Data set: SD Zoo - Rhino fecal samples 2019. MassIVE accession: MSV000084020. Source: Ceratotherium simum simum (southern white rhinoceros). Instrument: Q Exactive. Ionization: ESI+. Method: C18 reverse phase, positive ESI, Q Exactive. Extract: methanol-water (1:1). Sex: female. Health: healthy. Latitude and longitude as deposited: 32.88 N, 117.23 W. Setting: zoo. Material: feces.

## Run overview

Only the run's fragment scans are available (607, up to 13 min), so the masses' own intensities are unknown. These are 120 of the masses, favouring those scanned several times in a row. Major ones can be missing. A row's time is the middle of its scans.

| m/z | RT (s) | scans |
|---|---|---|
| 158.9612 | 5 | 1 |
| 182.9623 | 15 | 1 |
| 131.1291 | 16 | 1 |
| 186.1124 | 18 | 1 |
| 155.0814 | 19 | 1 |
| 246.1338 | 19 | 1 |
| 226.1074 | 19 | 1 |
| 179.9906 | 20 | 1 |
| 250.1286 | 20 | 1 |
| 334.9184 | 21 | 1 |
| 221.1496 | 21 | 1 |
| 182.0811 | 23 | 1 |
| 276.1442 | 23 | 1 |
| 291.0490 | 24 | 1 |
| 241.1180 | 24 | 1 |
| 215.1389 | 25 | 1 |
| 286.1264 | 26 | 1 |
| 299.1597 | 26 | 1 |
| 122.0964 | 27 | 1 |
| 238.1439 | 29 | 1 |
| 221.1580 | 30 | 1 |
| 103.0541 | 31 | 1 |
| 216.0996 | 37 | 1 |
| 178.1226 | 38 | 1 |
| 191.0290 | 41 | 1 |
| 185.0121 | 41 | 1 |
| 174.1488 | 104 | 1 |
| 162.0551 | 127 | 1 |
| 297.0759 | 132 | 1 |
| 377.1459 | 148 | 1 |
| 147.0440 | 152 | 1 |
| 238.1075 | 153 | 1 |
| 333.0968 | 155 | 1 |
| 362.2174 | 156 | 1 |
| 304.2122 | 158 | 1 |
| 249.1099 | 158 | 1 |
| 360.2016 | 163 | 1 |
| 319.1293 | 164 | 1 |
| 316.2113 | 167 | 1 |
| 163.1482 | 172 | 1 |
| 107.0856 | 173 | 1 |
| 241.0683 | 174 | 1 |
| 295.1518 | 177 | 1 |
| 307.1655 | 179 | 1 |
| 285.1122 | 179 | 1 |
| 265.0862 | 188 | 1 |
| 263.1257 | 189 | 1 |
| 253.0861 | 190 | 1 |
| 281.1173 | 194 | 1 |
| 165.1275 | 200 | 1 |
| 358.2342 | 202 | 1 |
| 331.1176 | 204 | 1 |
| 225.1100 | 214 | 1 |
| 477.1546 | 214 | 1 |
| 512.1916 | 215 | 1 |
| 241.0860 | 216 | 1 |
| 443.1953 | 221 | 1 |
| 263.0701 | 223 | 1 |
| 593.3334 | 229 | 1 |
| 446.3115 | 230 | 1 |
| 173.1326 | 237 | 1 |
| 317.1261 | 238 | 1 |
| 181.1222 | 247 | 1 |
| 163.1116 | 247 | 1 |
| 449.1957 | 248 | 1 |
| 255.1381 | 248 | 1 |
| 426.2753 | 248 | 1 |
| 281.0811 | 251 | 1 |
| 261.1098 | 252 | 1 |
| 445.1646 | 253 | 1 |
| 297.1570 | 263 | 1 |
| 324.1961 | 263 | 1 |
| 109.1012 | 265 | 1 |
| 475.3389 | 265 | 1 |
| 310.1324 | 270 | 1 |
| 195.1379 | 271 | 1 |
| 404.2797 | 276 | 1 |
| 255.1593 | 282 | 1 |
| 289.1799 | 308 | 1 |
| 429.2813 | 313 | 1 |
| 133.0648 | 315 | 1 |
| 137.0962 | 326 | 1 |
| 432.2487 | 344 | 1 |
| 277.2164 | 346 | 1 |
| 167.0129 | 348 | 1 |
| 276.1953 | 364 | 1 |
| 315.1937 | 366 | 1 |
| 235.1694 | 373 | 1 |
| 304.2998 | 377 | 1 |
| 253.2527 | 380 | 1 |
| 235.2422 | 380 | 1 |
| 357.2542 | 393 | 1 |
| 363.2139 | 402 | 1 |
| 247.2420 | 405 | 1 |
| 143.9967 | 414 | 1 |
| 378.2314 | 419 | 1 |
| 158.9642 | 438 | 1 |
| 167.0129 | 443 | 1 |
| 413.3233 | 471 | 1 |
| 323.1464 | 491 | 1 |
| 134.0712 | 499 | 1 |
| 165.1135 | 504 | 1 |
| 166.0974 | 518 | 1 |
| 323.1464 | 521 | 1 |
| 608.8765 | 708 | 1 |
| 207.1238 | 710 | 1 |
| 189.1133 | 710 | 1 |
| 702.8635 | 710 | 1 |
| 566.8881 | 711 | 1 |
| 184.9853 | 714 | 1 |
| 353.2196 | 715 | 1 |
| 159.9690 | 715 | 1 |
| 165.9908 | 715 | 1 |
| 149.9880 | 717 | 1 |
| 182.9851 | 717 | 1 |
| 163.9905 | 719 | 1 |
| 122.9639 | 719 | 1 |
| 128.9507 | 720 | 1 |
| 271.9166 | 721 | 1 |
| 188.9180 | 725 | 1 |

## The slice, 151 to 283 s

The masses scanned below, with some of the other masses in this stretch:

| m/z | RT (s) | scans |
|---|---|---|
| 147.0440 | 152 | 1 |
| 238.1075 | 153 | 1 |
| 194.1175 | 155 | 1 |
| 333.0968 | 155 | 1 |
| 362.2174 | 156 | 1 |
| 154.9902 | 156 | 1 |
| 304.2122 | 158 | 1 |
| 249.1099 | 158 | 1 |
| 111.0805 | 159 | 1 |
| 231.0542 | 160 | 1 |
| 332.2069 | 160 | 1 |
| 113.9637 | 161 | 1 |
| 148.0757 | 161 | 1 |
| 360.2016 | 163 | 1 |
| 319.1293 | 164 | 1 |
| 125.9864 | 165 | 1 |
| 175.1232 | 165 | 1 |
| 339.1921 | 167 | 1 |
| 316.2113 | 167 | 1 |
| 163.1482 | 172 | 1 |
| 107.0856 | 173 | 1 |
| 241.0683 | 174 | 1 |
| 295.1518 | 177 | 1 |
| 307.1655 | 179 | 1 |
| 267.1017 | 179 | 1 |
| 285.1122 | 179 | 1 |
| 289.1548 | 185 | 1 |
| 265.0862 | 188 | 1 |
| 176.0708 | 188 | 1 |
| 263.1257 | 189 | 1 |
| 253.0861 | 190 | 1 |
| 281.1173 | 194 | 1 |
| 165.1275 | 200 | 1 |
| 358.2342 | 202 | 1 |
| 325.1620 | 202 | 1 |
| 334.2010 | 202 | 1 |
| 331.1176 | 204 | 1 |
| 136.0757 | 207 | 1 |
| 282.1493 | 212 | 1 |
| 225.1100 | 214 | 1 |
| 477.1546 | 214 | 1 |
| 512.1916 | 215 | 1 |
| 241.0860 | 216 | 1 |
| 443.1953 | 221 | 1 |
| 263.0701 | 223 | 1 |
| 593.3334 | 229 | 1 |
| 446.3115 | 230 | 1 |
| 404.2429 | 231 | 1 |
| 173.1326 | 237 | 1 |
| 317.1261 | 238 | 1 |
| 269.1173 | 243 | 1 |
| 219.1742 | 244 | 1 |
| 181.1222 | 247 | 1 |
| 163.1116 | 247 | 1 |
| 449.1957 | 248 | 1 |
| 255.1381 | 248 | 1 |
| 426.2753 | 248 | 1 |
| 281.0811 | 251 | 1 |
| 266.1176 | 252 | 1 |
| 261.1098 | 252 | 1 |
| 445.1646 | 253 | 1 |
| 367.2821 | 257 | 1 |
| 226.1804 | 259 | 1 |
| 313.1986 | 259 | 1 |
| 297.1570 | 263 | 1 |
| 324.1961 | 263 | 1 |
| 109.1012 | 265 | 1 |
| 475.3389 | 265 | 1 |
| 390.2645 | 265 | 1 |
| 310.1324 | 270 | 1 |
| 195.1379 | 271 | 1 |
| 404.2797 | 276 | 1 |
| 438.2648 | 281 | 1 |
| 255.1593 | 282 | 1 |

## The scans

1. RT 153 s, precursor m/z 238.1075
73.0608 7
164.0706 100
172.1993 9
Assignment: Ion C12H16NO4+, likely [M+H]+ of C12H15NO4; structure open.
Annotated peaks: 164.0706: C9H10NO2+ (loss of C3H6O2)

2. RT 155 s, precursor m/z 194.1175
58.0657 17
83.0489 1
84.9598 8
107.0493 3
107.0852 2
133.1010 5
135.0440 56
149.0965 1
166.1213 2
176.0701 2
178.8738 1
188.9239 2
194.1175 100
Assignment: [M]+ of C11H16NO2; best candidate, uncertain: (4-carboxyphenyl)methyl-trimethylazanium, C[N+](C)(C)Cc1ccc(C(=O)O)cc1.
Annotated peaks: 58.0657: C3H8N+; 107.0493: C7H7O+ (loss of C4H9NO); 133.1010: C10H13+ (loss of CH3NO2); 135.0440: C8H7O2+ (loss of C3H9N); 194.1175: precursor
Possible structures for C11H16NO2 [M]+ (probability): (4-carboxyphenyl)methyl-trimethylazanium, C[N+](C)(C)Cc1ccc(C(=O)O)cc1 (0.56); (3-carboxyphenyl)methyl-trimethylazanium, C[N+](C)(C)Cc1cccc(C(=O)O)c1 (0.06); other (0.38)

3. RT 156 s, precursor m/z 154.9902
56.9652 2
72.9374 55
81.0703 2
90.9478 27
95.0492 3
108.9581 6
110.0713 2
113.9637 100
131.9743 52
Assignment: Reads as inorganic or metal-containing ion.

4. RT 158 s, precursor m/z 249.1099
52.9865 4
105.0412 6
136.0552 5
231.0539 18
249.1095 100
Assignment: Ion formula probably C12H18NaO4+.

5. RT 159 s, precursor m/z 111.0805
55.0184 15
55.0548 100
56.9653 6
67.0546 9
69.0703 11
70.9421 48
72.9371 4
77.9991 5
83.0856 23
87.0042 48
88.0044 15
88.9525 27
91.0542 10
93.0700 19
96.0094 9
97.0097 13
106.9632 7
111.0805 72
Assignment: Ion formula C7H11O+; adduct and structure open.
Annotated peaks: 55.0184: C3H3O+ (loss of C4H8); 55.0548: C4H7+ (loss of C3H4O); 67.0546: C5H7+ (loss of C2H4O); 69.0703: C5H9+ (loss of C2H2O); 83.0856: C6H11+ (loss of CO); 93.0700: C7H9+ (loss of H2O); 111.0805: precursor

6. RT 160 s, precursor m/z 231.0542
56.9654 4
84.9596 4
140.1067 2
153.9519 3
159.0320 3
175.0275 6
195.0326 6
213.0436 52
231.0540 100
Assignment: Reads as metal adduct ion.

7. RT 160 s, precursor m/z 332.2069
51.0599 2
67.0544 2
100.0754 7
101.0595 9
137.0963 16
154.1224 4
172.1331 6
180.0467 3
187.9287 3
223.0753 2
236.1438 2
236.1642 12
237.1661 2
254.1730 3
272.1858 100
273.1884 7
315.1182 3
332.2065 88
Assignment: Ion C16H30NO6+, likely [M+H]+ of C16H29NO6; structure open.
Annotated peaks: 100.0754: C5H10NO+; 101.0595: C5H9O2+; 137.0963: C9H13O+; 154.1224: C9H16NO+; 172.1331: C9H18NO2+; 236.1642: C14H22NO2+; 272.1858: C14H26NO4+ (loss of C2H4O2); 332.2065: precursor

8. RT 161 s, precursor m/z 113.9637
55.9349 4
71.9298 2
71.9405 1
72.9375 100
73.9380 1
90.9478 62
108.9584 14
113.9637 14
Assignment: Likely iron adduct ion: FeC2H4NO+.

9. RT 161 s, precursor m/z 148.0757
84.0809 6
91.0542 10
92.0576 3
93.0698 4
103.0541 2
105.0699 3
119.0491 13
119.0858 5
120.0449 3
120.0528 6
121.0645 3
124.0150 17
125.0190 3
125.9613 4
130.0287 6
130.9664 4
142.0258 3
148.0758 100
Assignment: Ion formula probably C9H10NO+.

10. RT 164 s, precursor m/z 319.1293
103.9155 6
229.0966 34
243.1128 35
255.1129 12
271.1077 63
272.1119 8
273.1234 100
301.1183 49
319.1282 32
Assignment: Ion C16H19N2O5+, likely [M+H]+ of C16H18N2O5; structure open.
Annotated peaks: 229.0966: C13H13N2O2+ (loss of C3H6O3); 243.1128: C14H15N2O2+ (loss of C2H4O3); 255.1129: C15H15N2O2+ (loss of CH2O2 + H2O); 271.1077: C15H15N2O3+ (loss of CH4O2); 273.1234: C15H17N2O3+ (loss of CH2O2); 301.1183: C16H17N2O4+ (loss of H2O); 319.1282: precursor

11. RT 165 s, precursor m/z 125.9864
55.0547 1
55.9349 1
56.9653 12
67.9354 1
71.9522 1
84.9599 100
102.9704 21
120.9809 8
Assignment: Likely calcium adduct ion: CaC3H4NO2+.

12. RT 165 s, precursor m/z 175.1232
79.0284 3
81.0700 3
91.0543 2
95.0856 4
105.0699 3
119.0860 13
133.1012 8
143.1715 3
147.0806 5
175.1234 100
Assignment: Ion formula C11H15N2+; adduct and structure open.
Annotated peaks: 79.0284: C4H3N2+ (loss of C7H12); 81.0700: C6H9+ (loss of C5H6N2); 91.0543: C7H7+ (loss of C4H8N2); 95.0856: C7H11+ (loss of C4H4N2); 105.0699: C8H9+ (loss of C3H6N2); 119.0860: C9H11+ (loss of C2H4N2); 133.1012: C10H13+ (loss of CH2N2); 175.1234: precursor

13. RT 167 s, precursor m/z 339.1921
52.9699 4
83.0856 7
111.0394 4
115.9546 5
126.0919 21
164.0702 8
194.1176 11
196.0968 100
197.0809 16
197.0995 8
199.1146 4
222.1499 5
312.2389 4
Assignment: Fragments with one fitting formula: 126.0919 C7H12NO+, 83.0856 C6H11+. Formula candidates: C17H27N2O5+ 0.43.

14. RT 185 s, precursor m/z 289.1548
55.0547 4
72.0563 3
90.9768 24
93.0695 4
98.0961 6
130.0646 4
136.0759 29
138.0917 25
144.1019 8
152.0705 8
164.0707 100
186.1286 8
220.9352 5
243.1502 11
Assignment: Ion formula C16H21N2O3+; adduct and structure open.
Annotated peaks: 55.0547: C4H7+; 93.0695: C7H9+; 98.0961: C6H12N+; 136.0759: C8H10NO+; 138.0917: C8H12NO+; 144.1019: C7H14NO2+; 152.0705: C8H10NO2+; 164.0707: C9H10NO2+; 186.1286: C13H16N+; 243.1502: C15H19N2O+ (loss of CH2O2)

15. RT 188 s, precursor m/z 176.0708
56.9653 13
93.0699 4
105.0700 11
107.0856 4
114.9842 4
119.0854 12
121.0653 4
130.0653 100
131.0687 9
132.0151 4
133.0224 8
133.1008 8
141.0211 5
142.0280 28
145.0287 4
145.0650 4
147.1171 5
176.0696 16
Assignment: Ion C10H10NO2+, likely [M+H]+ of C10H9NO2; structure open. Class: Indoles and derivatives.
Annotated peaks: 93.0699: C7H9+ (loss of C3HNO2); 105.0700: C8H9+ (loss of C2HNO2); 130.0653: C9H8N+ (loss of CH2O2); 145.0287: C9H5O2+ (loss of CH5N); 176.0696: precursor
Possible structures for C10H9NO2 [M+H]+ (probability): Indole-3-acetic acid, O=C(O)Cc1c[nH]c2ccccc12 (0.37); 1,2-dihydroquinoline-2-carboxylic acid, O=C(O)C1C=Cc2ccccc2N1 (0.04); other (0.59)

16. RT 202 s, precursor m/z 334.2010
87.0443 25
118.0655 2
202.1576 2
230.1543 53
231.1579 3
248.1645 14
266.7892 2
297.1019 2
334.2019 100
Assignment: Ion formula C19H28NO4+; adduct and structure open.
Annotated peaks: 87.0443: C4H7O2+; 118.0655: C8H8N+; 230.1543: C15H20NO+; 248.1645: C15H22NO2+ (loss of C4H6O2); 334.2019: precursor

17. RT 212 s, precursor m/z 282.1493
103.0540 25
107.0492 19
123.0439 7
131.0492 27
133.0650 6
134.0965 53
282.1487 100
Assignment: Formula only (level 4): C18H19NO2, [M+H]+.
Annotated peaks: 103.0540: C8H7+; 107.0492: C7H7O+; 123.0439: C7H7O2+; 131.0492: C9H7O+; 133.0650: C9H9O+; 134.0965: C9H12N+; 282.1487: precursor

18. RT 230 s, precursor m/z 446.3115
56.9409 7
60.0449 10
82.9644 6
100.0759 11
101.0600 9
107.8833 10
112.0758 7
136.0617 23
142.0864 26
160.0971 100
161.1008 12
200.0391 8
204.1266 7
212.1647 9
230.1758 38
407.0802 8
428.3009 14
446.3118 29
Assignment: Ion formula probably C23H44NO7+.
Annotated peaks: 60.0449: C2H6NO+; 100.0759: C5H10NO+; 101.0600: C5H9O2+; 112.0758: C6H10NO+; 142.0864: C7H12NO2+; 160.0971: C7H14NO3+; 212.1647: C12H22NO2+; 230.1758: C12H24NO3+; 428.3009: C23H42NO6+ (loss of H2O); 446.3118: precursor
Possible structures for C23H43NO7 [M+H]+ (probability): CCC1CCC(C)C(OC2C(C)CC(C)C(OC3OCC(C)(O)C(NC)C3O)C2O)O1 (0.33); other (0.67)

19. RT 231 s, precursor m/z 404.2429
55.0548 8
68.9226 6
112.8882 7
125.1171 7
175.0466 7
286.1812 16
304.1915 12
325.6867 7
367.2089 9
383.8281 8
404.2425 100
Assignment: Ion formula probably C23H34NO5+.

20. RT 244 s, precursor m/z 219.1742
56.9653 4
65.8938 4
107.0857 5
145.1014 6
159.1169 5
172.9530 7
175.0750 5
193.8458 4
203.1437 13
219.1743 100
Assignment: Ion formula C15H23O+; adduct and structure open.
Annotated peaks: 107.0857: C8H11+; 145.1014: C11H13+ (loss of C4H10O); 159.1169: C12H15+ (loss of C3H8O); 203.1437: C14H19O+ (loss of CH4); 219.1743: precursor
Possible structures for C15H22O [M+H]+ (probability): 2-[1-methyl-2,4-bis(prop-1-en-2-yl)cyclohexyl]ethenone, C=C(C)C1CCC(C)(C=C=O)C(C(=C)C)C1 (0.14); other (0.86)

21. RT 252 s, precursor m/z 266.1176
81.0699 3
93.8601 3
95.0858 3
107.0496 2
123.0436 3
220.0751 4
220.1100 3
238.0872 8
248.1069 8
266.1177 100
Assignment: Ion formula C17H16NO2+; adduct and structure open.
Annotated peaks: 81.0699: C6H9+; 95.0858: C7H11+; 107.0496: C7H7O+; 123.0436: C7H7O2+; 220.0751: C15H10NO+ (loss of C2H6O); 238.0872: C15H12NO2+ (loss of C2H4); 248.1069: C17H14NO+ (loss of H2O); 266.1177: precursor

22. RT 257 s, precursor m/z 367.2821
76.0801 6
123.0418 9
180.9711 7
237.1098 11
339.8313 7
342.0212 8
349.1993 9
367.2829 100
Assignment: Ion formula probably C20H40NaO4+. This scan alone may not settle the call.

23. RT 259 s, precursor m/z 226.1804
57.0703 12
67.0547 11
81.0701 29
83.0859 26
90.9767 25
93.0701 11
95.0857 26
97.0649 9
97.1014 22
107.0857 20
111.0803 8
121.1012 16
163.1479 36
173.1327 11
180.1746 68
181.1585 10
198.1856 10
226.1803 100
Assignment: Ion formula C13H24NO2+; adduct and structure open.
Annotated peaks: 57.0703: C4H9+; 67.0547: C5H7+; 81.0701: C6H9+; 83.0859: C6H11+; 93.0701: C7H9+; 95.0857: C7H11+; 97.0649: C6H9O+; 97.1014: C7H13+; 107.0857: C8H11+; 111.0803: C7H11O+; 121.1012: C9H13+; 163.1479: C12H19+ (loss of CH5NO2); 173.1327: C13H17+ (loss of 2 H2O + NH3); 180.1746: C12H22N+ (loss of CH2O2); 181.1585: C12H21O+ (loss of CH3NO); 198.1856: C12H24NO+ (loss of CO); 226.1803: precursor
Possible structures (probability): 13-amino-13-oxotridecanoic acid, NC(=O)CCCCCCCCCCCC(=O)O as [M+H-H2O]+ (in silico) (0.09); azacyclotetradecane-2,14-dione, O=C1CCCCCCCCCCCC(=O)N1 as [M+H]+ (0.03); 12-(methylamino)-12-oxododecanoic acid, CNC(=O)CCCCCCCCCCC(=O)O as [M+H-H2O]+ (0.03); other (0.85)

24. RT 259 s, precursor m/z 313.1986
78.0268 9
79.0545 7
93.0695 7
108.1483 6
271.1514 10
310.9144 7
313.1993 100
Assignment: Ion C15H30NaO5+, likely [M+Na]+ of C15H30O5; structure open. Another ion of the same compound would help confirm this.
Annotated peaks: 79.0545: C6H7+; 93.0695: C7H9+; 271.1514: C12H24NaO5+ (loss of C3H6); 313.1993: precursor

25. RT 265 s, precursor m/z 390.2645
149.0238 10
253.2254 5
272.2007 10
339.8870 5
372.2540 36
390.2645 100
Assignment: Ion formula probably C23H36NO4+.
Annotated peaks: 149.0238: C8H5O3+; 272.2007: C18H26NO+; 372.2540: C23H34NO3+ (loss of H2O); 390.2645: precursor

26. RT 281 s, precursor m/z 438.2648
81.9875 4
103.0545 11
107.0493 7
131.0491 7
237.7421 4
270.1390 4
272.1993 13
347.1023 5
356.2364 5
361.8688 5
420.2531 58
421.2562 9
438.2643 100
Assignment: Ion formula probably C27H36NO4+.
Annotated peaks: 103.0545: C8H7+; 107.0493: C7H7O+; 131.0491: C9H7O+; 356.2364: C26H30N+; 420.2531: C27H34NO3+ (loss of H2O); 438.2643: precursor

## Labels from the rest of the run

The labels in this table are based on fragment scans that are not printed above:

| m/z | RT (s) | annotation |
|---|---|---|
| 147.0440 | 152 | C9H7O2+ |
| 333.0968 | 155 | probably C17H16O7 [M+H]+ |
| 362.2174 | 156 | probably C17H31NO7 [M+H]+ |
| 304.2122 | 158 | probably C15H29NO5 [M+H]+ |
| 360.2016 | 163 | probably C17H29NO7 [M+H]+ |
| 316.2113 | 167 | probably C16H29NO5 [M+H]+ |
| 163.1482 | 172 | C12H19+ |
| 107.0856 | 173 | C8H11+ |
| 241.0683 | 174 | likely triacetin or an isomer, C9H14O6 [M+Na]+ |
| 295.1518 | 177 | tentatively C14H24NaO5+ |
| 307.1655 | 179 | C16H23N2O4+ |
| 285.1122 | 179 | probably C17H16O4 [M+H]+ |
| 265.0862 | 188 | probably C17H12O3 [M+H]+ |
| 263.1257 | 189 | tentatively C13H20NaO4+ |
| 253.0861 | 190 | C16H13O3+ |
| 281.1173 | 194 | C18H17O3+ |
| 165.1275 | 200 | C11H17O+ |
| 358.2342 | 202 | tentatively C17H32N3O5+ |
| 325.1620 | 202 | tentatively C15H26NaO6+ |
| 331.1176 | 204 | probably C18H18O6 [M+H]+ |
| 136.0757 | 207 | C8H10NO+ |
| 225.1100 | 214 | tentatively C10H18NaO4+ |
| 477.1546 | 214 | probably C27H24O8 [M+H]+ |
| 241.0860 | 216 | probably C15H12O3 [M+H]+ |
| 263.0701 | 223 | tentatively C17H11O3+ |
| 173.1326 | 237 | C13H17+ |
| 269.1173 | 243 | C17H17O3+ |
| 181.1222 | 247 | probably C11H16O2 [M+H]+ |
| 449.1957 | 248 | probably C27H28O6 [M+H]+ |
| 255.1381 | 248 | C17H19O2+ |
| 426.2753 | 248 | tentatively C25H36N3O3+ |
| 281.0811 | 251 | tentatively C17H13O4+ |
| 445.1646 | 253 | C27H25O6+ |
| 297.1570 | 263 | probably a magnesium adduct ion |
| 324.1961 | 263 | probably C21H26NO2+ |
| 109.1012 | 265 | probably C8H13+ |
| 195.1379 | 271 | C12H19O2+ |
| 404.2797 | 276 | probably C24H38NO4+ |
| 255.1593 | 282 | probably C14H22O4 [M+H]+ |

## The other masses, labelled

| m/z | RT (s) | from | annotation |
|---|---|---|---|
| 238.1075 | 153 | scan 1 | probably C12H15NO4 [M+H]+ |
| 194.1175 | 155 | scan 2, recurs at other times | tentatively (4-carboxyphenyl)methyl-trimethylazanium, C11H16NO2 [M]+, usually a lab contaminant (perhaps background, or a peak's tail) |
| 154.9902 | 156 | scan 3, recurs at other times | probably an inorganic or metal-containing ion (perhaps background, or a peak's tail) |
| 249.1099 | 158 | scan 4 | tentatively C12H18NaO4+ |
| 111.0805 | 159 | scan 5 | C7H11O+ |
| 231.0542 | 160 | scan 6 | probably a metal adduct ion |
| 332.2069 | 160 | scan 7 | probably C16H29NO6 [M+H]+ |
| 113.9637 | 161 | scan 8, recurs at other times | probably an iron adduct ion (perhaps background, or a peak's tail) |
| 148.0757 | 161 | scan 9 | tentatively C9H10NO+ |
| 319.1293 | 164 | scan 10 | probably C16H18N2O5 [M+H]+ |
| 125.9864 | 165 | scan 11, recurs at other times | probably a calcium adduct ion (perhaps background, or a peak's tail) |
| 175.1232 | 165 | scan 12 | C11H15N2+ |
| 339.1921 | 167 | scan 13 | unlabelled |
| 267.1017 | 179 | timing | probably [M+H-H2O]+ of the molecule that gives 285.1122 (C17H16O4) |
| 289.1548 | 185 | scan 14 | C16H21N2O3+ |
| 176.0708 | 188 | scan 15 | probably C10H9NO2 [M+H]+ |
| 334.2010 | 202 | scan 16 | C19H28NO4+ |
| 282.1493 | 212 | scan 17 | probably C18H19NO2 [M+H]+ |
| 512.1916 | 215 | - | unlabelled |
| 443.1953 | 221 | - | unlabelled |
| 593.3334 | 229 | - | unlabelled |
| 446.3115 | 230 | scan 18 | tentatively C23H44NO7+ |
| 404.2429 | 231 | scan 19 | tentatively C23H34NO5+ |
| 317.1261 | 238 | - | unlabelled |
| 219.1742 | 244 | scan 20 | C15H23O+ |
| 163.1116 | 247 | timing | probably [M+H-H2O]+ of the molecule that gives 181.1222 (C11H16O2) |
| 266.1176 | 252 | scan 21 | C17H16NO2+ |
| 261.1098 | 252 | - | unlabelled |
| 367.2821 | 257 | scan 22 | tentatively C20H40NaO4+ |
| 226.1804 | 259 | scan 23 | C13H24NO2+ |
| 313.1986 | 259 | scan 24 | probably C15H30O5 [M+Na]+ |
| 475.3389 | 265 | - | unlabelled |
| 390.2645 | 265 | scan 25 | tentatively C23H36NO4+ |
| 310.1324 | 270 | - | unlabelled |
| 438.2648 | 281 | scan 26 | tentatively C27H36NO4+ |

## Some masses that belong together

- At 179 s, 2 masses probably come from one molecule, C17H16O4: 285.1122 [M+H]+ and 267.1017 [M+H-H2O]+.
- At 247 s, 2 masses probably come from one molecule, C11H16O2: 181.1222 [M+H]+ and 163.1116 [M+H-H2O]+.